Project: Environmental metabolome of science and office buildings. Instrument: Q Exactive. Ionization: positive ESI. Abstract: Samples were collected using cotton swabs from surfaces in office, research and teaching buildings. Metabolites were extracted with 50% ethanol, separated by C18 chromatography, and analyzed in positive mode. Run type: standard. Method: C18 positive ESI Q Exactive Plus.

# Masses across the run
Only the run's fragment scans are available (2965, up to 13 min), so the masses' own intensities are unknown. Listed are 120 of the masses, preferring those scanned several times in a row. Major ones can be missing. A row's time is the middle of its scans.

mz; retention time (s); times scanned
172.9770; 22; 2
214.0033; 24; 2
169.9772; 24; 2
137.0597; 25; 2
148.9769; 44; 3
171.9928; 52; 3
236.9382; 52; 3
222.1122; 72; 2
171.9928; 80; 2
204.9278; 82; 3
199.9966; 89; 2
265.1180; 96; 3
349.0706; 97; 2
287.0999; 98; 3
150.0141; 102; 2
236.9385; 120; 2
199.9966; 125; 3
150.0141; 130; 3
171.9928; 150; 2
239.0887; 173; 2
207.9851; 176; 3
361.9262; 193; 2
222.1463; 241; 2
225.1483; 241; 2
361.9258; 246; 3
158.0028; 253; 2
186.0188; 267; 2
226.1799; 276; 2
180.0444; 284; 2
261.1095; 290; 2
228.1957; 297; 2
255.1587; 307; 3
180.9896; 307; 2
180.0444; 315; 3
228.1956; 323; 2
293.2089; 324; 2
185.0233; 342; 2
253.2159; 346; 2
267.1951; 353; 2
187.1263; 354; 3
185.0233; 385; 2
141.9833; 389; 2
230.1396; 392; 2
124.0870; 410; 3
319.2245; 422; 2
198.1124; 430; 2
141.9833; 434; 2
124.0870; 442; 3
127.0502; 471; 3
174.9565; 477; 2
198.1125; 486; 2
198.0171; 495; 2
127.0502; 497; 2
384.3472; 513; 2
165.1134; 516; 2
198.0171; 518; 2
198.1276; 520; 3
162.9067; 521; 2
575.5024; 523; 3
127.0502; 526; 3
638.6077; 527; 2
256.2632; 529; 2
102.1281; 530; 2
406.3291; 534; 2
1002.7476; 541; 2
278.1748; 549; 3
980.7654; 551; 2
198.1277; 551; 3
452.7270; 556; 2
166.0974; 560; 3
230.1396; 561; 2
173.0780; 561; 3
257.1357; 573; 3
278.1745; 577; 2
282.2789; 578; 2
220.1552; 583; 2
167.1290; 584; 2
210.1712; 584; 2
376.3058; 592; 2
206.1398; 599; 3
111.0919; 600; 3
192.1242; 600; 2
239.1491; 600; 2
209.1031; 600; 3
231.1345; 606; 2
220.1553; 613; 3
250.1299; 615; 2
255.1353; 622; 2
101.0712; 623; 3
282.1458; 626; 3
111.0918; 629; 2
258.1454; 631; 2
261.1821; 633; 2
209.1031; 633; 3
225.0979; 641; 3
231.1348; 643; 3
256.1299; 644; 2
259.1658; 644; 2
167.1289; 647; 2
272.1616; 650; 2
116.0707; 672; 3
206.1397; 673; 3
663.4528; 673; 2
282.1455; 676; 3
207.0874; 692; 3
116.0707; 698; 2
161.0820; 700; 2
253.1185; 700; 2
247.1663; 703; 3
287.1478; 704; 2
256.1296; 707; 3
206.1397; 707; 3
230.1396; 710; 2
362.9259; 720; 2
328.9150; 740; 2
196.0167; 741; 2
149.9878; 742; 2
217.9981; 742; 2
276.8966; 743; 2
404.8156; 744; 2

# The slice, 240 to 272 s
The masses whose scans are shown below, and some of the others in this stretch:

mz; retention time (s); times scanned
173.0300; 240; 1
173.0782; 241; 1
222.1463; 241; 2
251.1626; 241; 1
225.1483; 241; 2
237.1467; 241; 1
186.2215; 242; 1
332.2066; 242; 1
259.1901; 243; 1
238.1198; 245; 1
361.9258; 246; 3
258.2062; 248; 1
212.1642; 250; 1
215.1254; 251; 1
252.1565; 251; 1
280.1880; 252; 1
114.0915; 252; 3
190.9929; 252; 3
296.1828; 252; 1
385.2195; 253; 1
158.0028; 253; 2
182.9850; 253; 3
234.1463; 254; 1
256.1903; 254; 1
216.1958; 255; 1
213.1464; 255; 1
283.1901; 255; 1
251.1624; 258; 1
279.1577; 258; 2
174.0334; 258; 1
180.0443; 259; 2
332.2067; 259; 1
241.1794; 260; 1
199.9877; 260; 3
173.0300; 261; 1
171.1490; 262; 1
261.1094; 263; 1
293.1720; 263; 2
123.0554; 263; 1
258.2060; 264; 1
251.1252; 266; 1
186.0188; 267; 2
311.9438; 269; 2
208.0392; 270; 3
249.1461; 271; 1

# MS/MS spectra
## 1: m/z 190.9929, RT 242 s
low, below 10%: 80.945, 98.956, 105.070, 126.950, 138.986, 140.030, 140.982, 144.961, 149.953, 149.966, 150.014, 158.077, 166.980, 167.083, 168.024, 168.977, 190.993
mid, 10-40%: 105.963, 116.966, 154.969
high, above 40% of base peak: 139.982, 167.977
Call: Likely inorganic or metal-containing ion. Estimated probability 0.80.

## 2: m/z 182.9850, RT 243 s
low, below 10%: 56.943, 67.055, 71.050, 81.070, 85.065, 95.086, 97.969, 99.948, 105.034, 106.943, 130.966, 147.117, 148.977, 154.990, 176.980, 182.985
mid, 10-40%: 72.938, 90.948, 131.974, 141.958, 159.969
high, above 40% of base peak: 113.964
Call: Likely inorganic or metal-containing ion. Estimated probability 0.80.

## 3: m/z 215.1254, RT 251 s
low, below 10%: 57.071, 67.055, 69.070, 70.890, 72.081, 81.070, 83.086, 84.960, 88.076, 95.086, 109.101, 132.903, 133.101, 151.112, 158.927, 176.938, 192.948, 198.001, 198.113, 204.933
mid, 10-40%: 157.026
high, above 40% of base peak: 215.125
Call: Tentative composition C9H20NaO4+. This spectrum alone may not be enough to confirm it.

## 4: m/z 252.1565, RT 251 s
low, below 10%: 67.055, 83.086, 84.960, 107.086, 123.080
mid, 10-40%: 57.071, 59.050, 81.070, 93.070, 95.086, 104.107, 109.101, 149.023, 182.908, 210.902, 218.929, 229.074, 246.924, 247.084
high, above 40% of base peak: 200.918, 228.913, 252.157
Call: Composition C12H23NNaO3+; not identified further. Another ion of the same compound would help confirm this.

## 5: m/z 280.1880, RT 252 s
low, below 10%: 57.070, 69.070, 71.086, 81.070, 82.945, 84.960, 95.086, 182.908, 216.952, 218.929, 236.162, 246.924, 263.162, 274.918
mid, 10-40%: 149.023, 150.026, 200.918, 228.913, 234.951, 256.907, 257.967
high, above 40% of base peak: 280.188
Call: Composition C14H27NNaO3+; not identified further. Another ion of the same compound would help confirm this.

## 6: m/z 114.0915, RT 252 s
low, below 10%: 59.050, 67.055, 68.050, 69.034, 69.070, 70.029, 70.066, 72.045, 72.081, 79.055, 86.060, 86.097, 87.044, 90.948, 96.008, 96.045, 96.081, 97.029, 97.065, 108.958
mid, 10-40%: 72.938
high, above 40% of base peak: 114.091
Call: [M+H]+ of C6H11NO; best candidate, uncertain: Caprolactam, OC1=NCCCCC1. Estimated probability 0.51.
Candidates, with the chance of each: Caprolactam, OC1=NCCCCC1 as [M+H]+ (51%) | Aminocaproic acid, NCCCCCC(=O)O as [M+H-H2O]+ (6%) | none of these (43%)
Assigned peaks: m/z 114.091 precursor | m/z 97.065 C6H9O+ loss of NH3 | m/z 96.081 C6H10N+ loss of H2O | m/z 86.097 C5H12N+ loss of CO | m/z 86.060 C4H8NO+ loss of C2H4 | m/z 79.055 C6H7+ loss of H2O + NH3 | m/z 72.081 C4H10N+ loss of C2H2O | m/z 72.045 C3H6NO+ loss of C3H6 | m/z 70.066 C4H8N+ loss of C2H4O | m/z 70.029 C3H4NO+ loss of C3H8 | m/z 69.070 C5H9+ loss of CH3NO | m/z 69.034 C4H5O+ loss of C2H7N | m/z 68.050 C4H6N+ loss of C2H6O | m/z 67.055 C5H7+ loss of CH5NO | m/z 59.050 C3H7O+ loss of C3H5N

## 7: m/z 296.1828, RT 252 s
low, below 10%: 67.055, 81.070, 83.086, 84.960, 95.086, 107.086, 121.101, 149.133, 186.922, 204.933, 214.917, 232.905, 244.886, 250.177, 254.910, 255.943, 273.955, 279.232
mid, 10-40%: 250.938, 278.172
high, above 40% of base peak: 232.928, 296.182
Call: Tentative composition C14H27NNaO4+. Another ion of the same compound would help confirm this.

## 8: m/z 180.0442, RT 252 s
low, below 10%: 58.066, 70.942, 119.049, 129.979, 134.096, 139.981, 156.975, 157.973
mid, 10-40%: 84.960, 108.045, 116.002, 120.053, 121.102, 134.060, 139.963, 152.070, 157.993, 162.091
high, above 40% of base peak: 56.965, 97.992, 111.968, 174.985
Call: By mass alone: 58.066 C3H8N+. No confident formula. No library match.

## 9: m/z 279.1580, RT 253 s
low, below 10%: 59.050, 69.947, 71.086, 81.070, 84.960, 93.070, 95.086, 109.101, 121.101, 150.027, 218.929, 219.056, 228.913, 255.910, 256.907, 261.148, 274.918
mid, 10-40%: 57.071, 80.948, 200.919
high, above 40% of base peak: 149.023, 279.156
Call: Candidate ion formulas, none certain: C16H23O4+, score 0.72. Top candidate: [M+H]+ of C16H22O4. If C16H23O4+: peaks explained: 149.023 C8H5O3+, 81.070 C6H9+, 59.050 C3H7O+, 57.071 C4H9+. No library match.

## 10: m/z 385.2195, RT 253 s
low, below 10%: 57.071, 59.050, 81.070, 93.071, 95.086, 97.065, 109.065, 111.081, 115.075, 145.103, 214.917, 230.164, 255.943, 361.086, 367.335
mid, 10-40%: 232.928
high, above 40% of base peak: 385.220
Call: By mass alone: 111.081 C7H11O+, 97.065 C6H9O+, 95.086 C7H11+, 93.071 C7H9+, 81.070 C6H9+, 59.050 C3H7O+, 57.071 C4H9+. No confident formula. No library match.

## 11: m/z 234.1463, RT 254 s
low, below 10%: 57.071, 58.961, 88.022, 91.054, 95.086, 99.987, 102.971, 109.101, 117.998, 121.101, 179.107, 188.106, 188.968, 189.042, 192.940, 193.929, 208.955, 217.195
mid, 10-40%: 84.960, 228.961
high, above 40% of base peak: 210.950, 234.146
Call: Composition C12H21NNaO2+; not identified further. Another ion of the same compound would help confirm this.

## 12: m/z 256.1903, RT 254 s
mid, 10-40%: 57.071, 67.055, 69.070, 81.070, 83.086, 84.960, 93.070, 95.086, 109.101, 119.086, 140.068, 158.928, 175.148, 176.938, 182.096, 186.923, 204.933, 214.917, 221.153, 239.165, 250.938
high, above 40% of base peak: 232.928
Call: Tentative composition C14H26NO3+. Much of the strong signal is not assigned to this ion.

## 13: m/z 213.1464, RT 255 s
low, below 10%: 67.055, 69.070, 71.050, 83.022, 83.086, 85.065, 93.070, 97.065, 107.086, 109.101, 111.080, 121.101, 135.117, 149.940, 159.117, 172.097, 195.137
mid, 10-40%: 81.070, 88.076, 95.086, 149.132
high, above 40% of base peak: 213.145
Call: Precursor loses H2O to 195.137. By mass alone: 149.132 C11H17+, 109.101 C8H13+. No confident formula. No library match.

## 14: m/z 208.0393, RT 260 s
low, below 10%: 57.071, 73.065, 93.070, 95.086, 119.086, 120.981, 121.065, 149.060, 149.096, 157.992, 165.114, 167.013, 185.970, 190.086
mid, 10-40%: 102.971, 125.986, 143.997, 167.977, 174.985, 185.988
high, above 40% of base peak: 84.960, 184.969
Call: Likely calcium adduct ion: CaC7H10N3O2+. Estimated probability 0.66.

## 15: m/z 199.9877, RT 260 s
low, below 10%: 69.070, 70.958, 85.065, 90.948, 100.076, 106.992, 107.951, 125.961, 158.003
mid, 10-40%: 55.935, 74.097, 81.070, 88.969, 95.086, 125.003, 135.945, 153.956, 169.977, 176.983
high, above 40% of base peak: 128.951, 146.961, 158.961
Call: Likely inorganic or metal-containing ion. Estimated probability 0.80.

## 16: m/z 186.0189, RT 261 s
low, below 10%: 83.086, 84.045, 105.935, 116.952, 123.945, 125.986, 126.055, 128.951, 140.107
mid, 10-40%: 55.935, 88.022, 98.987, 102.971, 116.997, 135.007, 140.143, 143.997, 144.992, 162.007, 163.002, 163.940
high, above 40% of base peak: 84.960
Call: Likely calcium adduct ion: CaC4H8N3O3+. Estimated probability 0.55.

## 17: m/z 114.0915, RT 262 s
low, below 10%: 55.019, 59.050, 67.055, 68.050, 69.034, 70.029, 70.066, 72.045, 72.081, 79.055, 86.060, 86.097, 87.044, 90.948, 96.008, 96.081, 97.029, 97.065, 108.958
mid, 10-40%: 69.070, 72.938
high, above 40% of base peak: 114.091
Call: Likely formula C6H11NO ([M+H]+, ion C6H12NO+). Estimated probability 0.75.
Candidates, with the chance of each: Caprolactam, OC1=NCCCCC1 as [M+H]+ (33%) | Aminocaproic acid, NCCCCCC(=O)O as [M+H-H2O]+ (4%) | none of these (63%)
Assigned peaks: m/z 114.091 precursor | m/z 97.065 C6H9O+ loss of NH3 | m/z 96.081 C6H10N+ loss of H2O | m/z 86.097 C5H12N+ loss of CO | m/z 86.060 C4H8NO+ loss of C2H4 | m/z 79.055 C6H7+ loss of H2O + NH3 | m/z 72.081 C4H10N+ loss of C2H2O | m/z 72.045 C3H6NO+ loss of C3H6 | m/z 70.066 C4H8N+ loss of C2H4O | m/z 70.029 C3H4NO+ loss of C3H8 | m/z 69.070 C5H9+ loss of CH3NO | m/z 69.034 C4H5O+ loss of C2H7N | m/z 68.050 C4H6N+ loss of C2H6O | m/z 67.055 C5H7+ loss of CH5NO | m/z 59.050 C3H7O+ loss of C3H5N | m/z 55.019 C3H3O+ loss of C3H9N

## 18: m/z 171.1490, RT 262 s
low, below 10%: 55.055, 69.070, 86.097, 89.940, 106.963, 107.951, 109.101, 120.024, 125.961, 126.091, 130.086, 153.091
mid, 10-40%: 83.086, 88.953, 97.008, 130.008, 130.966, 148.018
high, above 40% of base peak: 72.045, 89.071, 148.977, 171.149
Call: [M+H]+ of C9H18N2O; best candidate, uncertain: 3-Cyclohexyl-1,1-dimethylurea, CN(C)C(=O)NC1CCCCC1.

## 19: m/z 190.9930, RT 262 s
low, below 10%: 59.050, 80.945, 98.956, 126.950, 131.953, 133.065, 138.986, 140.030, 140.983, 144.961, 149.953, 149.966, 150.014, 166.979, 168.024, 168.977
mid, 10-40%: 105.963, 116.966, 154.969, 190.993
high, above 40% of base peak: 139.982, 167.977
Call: Likely inorganic or metal-containing ion. Estimated probability 0.80.

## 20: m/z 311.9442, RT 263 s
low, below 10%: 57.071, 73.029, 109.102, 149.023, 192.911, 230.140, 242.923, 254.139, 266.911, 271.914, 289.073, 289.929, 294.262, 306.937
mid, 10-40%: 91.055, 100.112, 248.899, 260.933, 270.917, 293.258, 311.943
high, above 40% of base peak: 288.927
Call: Likely inorganic or metal-containing ion. A better scan would help confirm this. Estimated probability 0.78.

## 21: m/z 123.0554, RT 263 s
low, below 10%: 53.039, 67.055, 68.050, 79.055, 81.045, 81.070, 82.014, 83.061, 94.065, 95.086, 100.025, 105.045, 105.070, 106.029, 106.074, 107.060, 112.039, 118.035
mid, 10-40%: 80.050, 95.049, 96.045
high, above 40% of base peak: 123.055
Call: Composition C6H7N2O+; not identified further. Estimated probability 1.00. Class: Pyridines and derivatives.
Assigned peaks: m/z 123.055 precursor | m/z 106.029 C6H4NO+ loss of NH3 | m/z 96.045 C5H6NO+ loss of HCN | m/z 80.050 C5H6N+ loss of HNCO | m/z 67.055 C5H7+ loss of CN2O | m/z 53.039 C4H5+ loss of C2H2N2O

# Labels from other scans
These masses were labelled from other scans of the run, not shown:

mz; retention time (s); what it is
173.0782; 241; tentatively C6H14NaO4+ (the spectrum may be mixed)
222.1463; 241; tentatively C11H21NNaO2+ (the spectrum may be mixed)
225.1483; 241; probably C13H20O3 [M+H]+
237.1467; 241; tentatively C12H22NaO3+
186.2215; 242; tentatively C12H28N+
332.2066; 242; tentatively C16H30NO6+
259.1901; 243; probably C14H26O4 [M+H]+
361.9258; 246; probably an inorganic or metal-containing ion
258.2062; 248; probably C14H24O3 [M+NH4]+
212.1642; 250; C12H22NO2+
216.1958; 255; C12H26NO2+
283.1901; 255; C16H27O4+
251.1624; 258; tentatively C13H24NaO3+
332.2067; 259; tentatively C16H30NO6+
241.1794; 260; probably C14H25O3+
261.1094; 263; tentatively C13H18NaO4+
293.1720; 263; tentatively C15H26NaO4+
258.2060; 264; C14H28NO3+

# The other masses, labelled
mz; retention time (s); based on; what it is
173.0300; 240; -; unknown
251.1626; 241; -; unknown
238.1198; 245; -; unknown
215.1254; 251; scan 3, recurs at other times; tentatively C9H20NaO4+ (perhaps background, or a peak's tail)
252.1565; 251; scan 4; probably C12H23NNaO3+
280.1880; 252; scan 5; probably C14H27NNaO3+
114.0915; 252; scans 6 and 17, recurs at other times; tentatively Caprolactam, C6H11NO [M+H]+, usually a lab contaminant (perhaps background, or a peak's tail)
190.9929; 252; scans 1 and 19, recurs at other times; probably an inorganic or metal-containing ion (perhaps background, or a peak's tail)
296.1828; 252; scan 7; tentatively C14H27NNaO4+
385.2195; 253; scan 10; unknown
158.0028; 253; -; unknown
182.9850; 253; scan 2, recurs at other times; probably an inorganic or metal-containing ion (perhaps background, or a peak's tail)
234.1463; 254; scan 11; probably C12H21NNaO2+
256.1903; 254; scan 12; tentatively C14H26NO3+ (the spectrum may be mixed)
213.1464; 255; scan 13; unknown
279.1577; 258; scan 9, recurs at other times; unknown (perhaps background, or a peak's tail)
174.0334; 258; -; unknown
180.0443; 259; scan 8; unknown
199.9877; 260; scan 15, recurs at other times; probably an inorganic or metal-containing ion (perhaps background, or a peak's tail)
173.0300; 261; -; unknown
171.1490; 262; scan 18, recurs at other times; tentatively 3-Cyclohexyl-1,1-dimethylurea, C9H18N2O [M+H]+ (perhaps background, or a peak's tail)
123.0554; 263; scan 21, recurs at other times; C6H7N2O+ (perhaps background, or a peak's tail)
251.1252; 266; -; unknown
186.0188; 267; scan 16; probably a calcium adduct ion
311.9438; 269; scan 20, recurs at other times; probably an inorganic or metal-containing ion (perhaps background, or a peak's tail)
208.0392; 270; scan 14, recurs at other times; probably a calcium adduct ion (perhaps background, or a peak's tail)
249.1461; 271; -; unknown